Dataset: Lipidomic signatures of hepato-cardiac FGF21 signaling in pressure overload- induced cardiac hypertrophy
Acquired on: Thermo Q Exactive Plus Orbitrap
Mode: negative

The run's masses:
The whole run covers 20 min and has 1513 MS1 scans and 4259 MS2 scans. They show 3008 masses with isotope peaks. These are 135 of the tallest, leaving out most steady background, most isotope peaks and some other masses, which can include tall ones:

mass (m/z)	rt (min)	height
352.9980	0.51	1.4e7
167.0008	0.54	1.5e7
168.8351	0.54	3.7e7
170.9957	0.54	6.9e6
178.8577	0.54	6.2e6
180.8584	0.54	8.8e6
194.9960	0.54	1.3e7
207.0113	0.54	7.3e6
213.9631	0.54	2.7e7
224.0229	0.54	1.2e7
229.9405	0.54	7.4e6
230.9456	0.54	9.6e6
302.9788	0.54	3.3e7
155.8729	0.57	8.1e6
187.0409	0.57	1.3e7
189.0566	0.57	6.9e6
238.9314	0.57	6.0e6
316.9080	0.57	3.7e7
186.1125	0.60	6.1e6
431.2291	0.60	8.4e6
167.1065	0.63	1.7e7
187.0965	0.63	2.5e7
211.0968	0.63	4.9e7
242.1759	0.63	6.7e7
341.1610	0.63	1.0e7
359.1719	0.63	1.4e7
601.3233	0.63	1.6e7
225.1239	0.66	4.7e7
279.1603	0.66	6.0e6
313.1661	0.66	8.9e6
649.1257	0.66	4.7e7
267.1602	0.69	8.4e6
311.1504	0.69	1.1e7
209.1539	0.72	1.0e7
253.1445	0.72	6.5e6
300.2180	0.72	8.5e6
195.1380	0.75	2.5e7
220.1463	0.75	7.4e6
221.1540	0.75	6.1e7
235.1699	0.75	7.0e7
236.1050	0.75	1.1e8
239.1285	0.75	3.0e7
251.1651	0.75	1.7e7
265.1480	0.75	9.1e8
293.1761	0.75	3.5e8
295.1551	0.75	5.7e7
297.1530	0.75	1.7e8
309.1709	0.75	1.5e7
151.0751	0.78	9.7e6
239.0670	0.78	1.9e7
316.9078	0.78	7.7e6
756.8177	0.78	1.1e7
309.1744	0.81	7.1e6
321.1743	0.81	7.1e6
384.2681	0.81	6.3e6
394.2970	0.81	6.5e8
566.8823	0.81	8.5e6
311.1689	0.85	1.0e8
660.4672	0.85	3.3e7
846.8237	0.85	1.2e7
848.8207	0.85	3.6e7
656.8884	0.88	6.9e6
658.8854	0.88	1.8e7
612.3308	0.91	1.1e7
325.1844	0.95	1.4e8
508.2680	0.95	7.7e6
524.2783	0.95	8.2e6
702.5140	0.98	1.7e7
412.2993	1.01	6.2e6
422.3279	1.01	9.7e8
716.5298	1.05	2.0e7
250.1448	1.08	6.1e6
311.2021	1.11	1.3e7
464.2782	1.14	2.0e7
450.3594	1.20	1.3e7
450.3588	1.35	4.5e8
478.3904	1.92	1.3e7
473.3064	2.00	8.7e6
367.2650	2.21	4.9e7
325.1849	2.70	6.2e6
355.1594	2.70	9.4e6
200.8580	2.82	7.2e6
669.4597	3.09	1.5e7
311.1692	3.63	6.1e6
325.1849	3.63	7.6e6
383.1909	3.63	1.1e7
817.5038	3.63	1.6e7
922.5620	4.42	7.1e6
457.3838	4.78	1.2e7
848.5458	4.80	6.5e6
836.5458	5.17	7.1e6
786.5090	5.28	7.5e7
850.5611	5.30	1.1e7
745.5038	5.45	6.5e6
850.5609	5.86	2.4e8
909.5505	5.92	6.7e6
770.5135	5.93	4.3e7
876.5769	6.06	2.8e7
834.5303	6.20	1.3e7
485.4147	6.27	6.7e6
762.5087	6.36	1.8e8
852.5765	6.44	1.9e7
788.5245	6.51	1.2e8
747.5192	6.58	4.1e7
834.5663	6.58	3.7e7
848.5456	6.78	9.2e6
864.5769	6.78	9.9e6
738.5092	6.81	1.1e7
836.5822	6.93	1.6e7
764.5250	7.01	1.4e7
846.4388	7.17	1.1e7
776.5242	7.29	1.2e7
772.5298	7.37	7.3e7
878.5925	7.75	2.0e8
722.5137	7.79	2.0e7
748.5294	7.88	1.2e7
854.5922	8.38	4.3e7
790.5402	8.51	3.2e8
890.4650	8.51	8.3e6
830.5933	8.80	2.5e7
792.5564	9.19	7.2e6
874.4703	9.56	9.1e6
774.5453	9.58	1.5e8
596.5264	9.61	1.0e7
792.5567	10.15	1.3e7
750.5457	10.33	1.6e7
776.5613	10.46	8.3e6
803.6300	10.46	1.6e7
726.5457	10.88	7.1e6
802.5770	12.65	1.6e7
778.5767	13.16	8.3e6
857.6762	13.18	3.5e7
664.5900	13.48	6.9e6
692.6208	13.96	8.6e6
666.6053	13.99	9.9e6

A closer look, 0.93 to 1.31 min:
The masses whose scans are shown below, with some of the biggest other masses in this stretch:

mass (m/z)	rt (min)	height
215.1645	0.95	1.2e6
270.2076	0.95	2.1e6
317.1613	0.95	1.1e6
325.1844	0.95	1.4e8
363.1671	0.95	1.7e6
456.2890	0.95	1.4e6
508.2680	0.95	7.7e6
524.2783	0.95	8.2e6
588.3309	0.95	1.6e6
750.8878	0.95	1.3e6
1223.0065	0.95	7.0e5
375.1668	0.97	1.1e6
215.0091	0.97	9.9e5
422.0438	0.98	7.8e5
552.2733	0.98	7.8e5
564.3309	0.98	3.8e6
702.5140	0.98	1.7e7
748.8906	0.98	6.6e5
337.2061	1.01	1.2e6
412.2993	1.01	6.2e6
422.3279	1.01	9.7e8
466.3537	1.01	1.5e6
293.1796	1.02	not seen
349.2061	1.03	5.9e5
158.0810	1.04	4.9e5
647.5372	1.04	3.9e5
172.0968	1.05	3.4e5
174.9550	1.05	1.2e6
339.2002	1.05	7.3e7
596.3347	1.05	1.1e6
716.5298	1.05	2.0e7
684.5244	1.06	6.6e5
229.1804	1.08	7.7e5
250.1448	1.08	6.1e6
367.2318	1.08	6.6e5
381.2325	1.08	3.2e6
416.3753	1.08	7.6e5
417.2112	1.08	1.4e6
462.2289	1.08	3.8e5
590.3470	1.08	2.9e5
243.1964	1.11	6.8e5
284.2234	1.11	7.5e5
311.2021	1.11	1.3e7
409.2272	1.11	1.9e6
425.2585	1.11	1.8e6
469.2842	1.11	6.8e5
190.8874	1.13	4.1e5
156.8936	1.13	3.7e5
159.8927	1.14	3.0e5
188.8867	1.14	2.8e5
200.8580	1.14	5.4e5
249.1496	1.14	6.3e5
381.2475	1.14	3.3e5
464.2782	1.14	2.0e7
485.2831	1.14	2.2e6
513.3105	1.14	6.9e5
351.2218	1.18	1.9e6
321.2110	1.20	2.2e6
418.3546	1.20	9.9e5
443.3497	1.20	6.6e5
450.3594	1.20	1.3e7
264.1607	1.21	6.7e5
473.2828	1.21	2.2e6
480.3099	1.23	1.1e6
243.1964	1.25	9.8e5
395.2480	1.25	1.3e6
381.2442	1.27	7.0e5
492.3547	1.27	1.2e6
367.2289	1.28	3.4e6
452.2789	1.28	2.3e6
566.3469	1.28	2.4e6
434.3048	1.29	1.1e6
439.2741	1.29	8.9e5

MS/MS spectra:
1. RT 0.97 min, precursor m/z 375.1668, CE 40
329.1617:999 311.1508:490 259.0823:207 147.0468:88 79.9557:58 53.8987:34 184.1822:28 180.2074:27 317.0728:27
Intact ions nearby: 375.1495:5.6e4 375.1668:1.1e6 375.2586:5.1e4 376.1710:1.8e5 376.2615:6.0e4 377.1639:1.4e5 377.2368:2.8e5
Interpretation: Tentative composition C17H27O9-.

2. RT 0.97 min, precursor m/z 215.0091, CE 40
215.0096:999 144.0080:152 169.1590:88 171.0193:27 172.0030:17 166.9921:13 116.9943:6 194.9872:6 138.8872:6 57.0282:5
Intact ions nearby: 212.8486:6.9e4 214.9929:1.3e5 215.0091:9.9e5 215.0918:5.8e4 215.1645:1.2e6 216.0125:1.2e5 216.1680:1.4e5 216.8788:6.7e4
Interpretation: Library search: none. Formula: undetermined. The spectrum may be mixed.

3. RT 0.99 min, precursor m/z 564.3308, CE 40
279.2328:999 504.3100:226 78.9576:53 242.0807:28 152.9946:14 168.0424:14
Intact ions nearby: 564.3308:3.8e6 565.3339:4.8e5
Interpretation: [M+HCOO]- of LPC 18:2, C26H50NO7P (rule-based lipid annotation).
Peak formulas, by exact mass:
- 279.2328 C18H31O2-
- 504.3100 C25H47NO7P- (loss of C2H4O2)

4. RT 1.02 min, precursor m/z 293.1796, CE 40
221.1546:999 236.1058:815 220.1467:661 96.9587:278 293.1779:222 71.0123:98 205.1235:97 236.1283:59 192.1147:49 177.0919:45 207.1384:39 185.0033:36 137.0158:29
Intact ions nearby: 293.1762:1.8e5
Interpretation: Neutral formula C14H30O4S ([M-H]-); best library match Myristyl sulfate, SMILES CCCCCCCCCCCCCCOS(=O)(=O)O. The spectrum does not place double bonds or branches. Compound class: Organic sulfuric acids and derivatives.
Peak formulas, by exact mass:
- 221.1546 C14H21O2-
- 293.1779 C14H29O4S- (precursor)

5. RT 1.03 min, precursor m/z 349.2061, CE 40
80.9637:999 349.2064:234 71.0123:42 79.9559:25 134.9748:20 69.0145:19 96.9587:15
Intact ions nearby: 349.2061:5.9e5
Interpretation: Tentative composition C17H33O5S-. Some main peaks are unassigned, so the spectrum may be mixed.

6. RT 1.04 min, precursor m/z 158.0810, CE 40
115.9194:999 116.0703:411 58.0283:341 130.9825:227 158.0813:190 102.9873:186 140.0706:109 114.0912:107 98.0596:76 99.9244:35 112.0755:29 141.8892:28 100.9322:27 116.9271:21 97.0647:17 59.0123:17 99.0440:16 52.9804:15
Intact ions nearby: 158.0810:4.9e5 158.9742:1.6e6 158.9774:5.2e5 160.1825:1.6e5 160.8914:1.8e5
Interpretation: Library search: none. Formula: undetermined. Mass differences fit H2O to 140.0706, C2H2O to 116.0703, CO2 to 114.0912.

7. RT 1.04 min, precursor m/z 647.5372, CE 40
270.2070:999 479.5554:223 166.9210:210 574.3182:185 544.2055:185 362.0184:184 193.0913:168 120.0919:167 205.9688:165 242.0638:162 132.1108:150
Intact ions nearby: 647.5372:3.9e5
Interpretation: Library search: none. Formula candidates: C39H71N2O5-, score 0.17.

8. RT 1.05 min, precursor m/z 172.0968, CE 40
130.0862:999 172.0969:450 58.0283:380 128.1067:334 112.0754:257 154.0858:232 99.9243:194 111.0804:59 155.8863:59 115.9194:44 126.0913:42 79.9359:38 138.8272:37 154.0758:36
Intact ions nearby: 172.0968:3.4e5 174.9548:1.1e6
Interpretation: Tentative composition C8H14NO3-.

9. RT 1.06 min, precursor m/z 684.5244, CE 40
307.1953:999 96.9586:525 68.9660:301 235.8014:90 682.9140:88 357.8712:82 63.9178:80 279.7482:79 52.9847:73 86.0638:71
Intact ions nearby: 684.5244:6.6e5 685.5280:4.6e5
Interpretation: Reads as inorganic or metal-containing ion. (p = 0.65)

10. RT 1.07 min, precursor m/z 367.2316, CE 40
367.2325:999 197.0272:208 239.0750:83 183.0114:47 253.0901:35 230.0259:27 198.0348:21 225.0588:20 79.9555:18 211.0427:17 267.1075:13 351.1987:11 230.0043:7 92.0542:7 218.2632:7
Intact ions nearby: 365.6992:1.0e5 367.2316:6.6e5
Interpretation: C21H35O3S-; most likely C21H36O3S as [M-H]-. No structure assigned. (p = 0.98). Likely class: Benzene and substituted derivatives.
Peak formulas, by exact mass:
- 183.0114 C8H7O3S-
- 197.0272 C9H9O3S-
- 198.0348 C9H10O3S-•
- 211.0427 C10H11O3S-
- 225.0588 C11H13O3S-
- 239.0750 C12H15O3S-
- 253.0901 C13H17O3S-
- 351.1987 C20H31O3S- (loss of CH4)
- 367.2325 C21H35O3S- (precursor)

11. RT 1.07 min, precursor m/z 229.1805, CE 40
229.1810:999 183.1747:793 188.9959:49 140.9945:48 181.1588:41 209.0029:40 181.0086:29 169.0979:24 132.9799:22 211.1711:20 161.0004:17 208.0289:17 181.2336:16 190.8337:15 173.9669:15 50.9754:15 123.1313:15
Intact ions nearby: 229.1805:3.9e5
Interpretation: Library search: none. Formula candidates: C13H25O3-, score 0.68. Assuming C13H25O3-: assigned product ions: 183.1747 C12H23O-, 181.1588 C12H21O-. Mass differences fit CH2O2 to 183.1747.

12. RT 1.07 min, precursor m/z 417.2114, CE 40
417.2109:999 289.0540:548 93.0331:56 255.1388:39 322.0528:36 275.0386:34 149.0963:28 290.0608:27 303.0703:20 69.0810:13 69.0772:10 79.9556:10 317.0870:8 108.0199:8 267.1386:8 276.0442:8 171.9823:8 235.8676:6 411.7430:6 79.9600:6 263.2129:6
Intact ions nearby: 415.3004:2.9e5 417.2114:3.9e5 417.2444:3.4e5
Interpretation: C24H33O4S-; most likely C24H34O4S as [M-H]-. No structure assigned. (p = 0.79). Likely class: Benzene and substituted derivatives.
Peak formulas, by exact mass:
- 149.0963 C10H13O-
- 255.1388 C17H19O2-
- 275.0386 C14H11O4S-
- 289.0540 C15H13O4S-
- 417.2109 C24H33O4S- (precursor)

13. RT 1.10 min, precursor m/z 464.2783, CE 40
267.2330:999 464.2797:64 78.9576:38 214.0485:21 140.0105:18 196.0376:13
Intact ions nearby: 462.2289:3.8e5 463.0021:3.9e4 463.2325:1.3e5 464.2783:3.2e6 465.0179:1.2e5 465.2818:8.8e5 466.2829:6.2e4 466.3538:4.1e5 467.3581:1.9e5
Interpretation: Lipid: LPE 17:1 (C22H44NO7P, [M-H]-).
Peak formulas, by exact mass:
- 267.2330 C17H31O2-
- 464.2797 C22H43NO7P- (precursor)

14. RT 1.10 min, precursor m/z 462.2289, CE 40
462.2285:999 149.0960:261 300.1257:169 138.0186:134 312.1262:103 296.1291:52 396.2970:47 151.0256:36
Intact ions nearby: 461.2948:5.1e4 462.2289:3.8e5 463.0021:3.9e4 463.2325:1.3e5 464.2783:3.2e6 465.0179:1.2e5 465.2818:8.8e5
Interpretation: Tentative composition C28H32NO5-.

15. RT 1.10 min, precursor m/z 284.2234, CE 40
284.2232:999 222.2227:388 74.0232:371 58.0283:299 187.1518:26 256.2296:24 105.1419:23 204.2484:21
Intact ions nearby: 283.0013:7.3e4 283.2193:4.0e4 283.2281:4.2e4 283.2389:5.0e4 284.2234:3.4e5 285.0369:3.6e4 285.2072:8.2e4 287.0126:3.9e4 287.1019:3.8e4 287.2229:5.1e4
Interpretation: [M-H]- of C16H31NO3; a weak lead is Gly-C14:0, CCCCCCCCCCCCCC(=O)NCC(=O)O or something close to it.

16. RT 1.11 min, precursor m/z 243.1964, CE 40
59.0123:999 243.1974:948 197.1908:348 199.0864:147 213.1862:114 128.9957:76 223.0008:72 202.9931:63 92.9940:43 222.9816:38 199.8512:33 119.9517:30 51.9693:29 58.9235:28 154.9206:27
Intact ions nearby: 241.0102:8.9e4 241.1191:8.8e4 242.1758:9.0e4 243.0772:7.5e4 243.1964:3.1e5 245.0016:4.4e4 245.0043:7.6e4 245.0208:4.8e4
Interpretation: Tentative composition C14H27O3-.

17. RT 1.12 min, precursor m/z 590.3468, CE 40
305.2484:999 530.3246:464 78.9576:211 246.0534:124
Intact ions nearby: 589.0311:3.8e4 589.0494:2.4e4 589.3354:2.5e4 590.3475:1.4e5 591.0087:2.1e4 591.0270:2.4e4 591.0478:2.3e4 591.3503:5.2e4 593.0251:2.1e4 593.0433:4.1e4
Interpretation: [M+HCOO]- of LPC 20:3, C28H52NO7P. (p = 0.94).
Peak formulas, by exact mass:
- 246.0534 C9H13NO5P-
- 305.2484 C20H33O2-
- 530.3246 C27H49NO7P- (loss of C2H4O2)

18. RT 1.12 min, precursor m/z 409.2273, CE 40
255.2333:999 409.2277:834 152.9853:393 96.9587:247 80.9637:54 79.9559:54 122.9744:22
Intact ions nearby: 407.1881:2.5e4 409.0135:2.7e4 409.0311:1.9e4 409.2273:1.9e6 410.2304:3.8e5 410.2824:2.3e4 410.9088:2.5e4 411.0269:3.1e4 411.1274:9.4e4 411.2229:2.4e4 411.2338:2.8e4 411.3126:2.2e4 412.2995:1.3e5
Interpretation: Ion formula C19H37O7S-; adduct and structure open. (p = 0.99). Likely class: Glycerolipids.
Peak formulas, by exact mass:
- 152.9853 C3H5O5S-
- 255.2333 C16H31O2-
- 409.2277 C19H37O7S- (precursor)

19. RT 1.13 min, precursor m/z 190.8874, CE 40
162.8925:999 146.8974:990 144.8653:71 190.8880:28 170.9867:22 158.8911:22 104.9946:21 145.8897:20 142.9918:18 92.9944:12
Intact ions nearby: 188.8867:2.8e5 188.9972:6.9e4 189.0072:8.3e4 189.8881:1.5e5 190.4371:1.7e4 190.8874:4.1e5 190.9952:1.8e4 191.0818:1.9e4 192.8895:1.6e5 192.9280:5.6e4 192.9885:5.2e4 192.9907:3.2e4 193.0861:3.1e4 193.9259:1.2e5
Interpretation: Reads as inorganic or metal-containing ion. (p = 0.80)

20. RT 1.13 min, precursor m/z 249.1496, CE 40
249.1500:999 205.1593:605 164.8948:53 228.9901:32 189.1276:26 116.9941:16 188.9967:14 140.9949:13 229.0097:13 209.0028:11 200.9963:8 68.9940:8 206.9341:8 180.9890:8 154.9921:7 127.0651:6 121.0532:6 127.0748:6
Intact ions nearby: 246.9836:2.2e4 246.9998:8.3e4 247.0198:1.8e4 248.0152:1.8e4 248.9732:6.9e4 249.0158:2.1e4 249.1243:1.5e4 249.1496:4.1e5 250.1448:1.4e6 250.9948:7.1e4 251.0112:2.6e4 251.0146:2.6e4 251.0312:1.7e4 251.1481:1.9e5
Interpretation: C15H21O3-; most likely C15H22O3 as [M-H]-. No structure assigned. (p = 0.94).
Peak formulas, by exact mass:
- 189.1276 C13H17O- (loss of C2H4O2)
- 205.1593 C14H21O- (loss of CO2)
- 249.1500 C15H21O3- (precursor)

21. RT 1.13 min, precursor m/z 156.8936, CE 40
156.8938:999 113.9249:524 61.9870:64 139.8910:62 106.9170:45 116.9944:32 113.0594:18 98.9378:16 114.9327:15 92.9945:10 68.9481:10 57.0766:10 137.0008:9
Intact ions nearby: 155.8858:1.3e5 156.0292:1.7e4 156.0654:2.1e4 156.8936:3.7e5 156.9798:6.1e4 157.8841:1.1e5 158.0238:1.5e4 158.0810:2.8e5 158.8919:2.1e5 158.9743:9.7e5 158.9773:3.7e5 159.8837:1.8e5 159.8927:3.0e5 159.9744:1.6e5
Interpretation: Reads as inorganic or metal-containing ion. (p = 0.80)

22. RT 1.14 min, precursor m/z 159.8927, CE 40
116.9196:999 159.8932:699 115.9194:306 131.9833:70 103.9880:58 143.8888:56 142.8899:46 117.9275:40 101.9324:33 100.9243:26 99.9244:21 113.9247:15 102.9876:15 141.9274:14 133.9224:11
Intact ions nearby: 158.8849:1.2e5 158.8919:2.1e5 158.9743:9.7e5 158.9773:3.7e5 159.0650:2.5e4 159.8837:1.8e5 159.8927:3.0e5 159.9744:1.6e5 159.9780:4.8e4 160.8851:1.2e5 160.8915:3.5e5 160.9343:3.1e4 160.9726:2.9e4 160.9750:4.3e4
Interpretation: Reads as inorganic or metal-containing ion. (p = 0.80) The spectrum may be mixed.

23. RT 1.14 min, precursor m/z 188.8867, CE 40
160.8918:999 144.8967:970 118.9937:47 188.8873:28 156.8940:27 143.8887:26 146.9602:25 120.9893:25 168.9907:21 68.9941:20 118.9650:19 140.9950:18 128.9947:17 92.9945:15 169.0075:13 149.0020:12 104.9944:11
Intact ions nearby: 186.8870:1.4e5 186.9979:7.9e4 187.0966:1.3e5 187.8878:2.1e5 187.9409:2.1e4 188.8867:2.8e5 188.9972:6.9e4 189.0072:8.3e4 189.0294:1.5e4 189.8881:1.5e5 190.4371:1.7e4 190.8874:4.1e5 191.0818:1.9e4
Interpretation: Reads as inorganic or metal-containing ion. (p = 0.80)

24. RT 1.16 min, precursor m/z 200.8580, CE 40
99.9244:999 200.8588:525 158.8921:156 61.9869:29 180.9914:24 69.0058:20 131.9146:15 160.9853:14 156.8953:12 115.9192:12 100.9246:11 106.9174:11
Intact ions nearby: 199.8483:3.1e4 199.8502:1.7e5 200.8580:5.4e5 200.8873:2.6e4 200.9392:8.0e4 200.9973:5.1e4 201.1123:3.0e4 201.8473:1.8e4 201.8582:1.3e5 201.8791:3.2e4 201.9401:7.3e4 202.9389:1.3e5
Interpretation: Reads as inorganic or metal-containing ion. (p = 0.80)

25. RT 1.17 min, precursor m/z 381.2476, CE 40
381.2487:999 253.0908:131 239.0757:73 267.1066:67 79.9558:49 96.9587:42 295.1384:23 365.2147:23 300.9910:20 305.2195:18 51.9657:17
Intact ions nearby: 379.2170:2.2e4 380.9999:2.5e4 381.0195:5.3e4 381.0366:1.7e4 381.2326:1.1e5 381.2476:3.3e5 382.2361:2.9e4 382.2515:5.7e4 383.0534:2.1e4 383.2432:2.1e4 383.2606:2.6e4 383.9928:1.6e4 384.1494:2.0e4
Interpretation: C22H37O3S-; most likely C22H38O3S as [M-H]-. No structure assigned.

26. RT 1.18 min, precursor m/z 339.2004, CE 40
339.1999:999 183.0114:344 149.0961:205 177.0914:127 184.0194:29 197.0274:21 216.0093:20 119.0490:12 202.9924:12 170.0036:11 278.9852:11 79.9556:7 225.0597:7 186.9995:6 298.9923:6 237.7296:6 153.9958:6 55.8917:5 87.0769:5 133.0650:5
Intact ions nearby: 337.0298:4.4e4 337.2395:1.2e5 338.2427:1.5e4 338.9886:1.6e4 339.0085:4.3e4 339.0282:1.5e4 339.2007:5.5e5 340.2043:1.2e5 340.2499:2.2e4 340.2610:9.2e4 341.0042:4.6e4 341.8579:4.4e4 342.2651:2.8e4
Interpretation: C19H31O3S-; most likely C19H32O3S as [M-H]-. No structure assigned. (p = 0.86). Likely class: Benzene and substituted derivatives.
Peak formulas, by exact mass:
- 149.0961 C10H13O-
- 177.0914 C11H13O2-
- 183.0114 C8H7O3S-
- 197.0274 C9H9O3S-
- 339.1999 C19H31O3S- (precursor)

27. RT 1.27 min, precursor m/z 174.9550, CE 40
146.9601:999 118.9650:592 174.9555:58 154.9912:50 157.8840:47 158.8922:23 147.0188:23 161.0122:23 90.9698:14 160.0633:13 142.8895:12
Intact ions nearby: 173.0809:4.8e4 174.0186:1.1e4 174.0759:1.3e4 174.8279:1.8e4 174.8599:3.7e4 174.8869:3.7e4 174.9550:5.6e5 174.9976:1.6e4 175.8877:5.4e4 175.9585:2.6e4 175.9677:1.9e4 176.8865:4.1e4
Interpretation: Likely calcium adduct ion: CaC3H3O6-. (p = 0.89)

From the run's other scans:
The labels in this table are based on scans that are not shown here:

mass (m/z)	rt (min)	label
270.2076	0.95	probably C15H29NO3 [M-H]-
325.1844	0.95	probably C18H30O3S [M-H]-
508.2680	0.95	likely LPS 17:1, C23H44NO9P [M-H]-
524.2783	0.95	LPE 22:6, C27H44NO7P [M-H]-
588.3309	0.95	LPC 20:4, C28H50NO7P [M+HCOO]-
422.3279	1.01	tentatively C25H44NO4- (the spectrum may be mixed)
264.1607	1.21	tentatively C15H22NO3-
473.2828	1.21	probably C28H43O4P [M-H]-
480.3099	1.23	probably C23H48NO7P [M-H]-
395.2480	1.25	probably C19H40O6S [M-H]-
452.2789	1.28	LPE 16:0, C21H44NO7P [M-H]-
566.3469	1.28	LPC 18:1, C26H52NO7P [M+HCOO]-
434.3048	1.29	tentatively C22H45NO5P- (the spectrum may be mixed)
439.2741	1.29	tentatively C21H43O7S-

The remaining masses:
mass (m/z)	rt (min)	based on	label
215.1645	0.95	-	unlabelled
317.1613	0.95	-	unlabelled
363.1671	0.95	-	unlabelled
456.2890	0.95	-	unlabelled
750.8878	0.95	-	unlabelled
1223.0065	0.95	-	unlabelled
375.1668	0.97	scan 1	tentatively C17H27O9-
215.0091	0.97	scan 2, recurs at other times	unlabelled (perhaps background, or a peak's tail)
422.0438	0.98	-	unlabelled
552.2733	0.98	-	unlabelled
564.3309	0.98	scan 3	LPC 18:2, C26H50NO7P [M+HCOO]-
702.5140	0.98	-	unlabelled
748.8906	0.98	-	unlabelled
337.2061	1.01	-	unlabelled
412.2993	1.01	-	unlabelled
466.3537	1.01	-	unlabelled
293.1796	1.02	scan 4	putatively Myristyl sulfate or an isomer, C14H30O4S [M-H]-, usually a lab contaminant (not in the survey scan, so doubtful)
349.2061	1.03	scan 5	tentatively C17H33O5S- (the spectrum may be mixed)
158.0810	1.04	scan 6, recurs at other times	unlabelled (perhaps background, or a peak's tail)
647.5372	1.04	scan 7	unlabelled
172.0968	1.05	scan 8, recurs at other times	tentatively C8H14NO3- (perhaps background, or a peak's tail)
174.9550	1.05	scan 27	probably a calcium adduct ion
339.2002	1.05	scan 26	probably C19H32O3S [M-H]-
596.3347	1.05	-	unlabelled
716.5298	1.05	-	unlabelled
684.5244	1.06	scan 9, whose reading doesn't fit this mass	unlabelled
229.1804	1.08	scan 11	unlabelled
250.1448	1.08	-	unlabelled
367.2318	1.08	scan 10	probably C21H36O3S [M-H]-
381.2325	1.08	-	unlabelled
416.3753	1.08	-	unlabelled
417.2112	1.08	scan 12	probably C24H34O4S [M-H]-
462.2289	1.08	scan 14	tentatively C28H32NO5-
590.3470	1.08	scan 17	LPC 20:3, C28H52NO7P [M+HCOO]-
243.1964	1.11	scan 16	tentatively C14H27O3-
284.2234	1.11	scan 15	tentatively Gly-C14:0 or an isomer, C16H31NO3 [M-H]-
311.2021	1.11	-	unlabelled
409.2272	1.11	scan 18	C19H37O7S-
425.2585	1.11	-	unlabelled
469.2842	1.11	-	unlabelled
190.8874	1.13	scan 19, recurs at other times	probably an inorganic or metal-containing ion (perhaps background, or a peak's tail)
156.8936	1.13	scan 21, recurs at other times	probably an inorganic or metal-containing ion (perhaps background, or a peak's tail)
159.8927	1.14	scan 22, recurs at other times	probably an inorganic or metal-containing ion (perhaps background, or a peak's tail)
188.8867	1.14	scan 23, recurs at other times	probably an inorganic or metal-containing ion (perhaps background, or a peak's tail)
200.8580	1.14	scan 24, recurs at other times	probably an inorganic or metal-containing ion (perhaps background, or a peak's tail)
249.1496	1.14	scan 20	probably C15H22O3 [M-H]-
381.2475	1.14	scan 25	probably C22H38O3S [M-H]-
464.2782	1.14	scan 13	LPE 17:1, C22H44NO7P [M-H]-
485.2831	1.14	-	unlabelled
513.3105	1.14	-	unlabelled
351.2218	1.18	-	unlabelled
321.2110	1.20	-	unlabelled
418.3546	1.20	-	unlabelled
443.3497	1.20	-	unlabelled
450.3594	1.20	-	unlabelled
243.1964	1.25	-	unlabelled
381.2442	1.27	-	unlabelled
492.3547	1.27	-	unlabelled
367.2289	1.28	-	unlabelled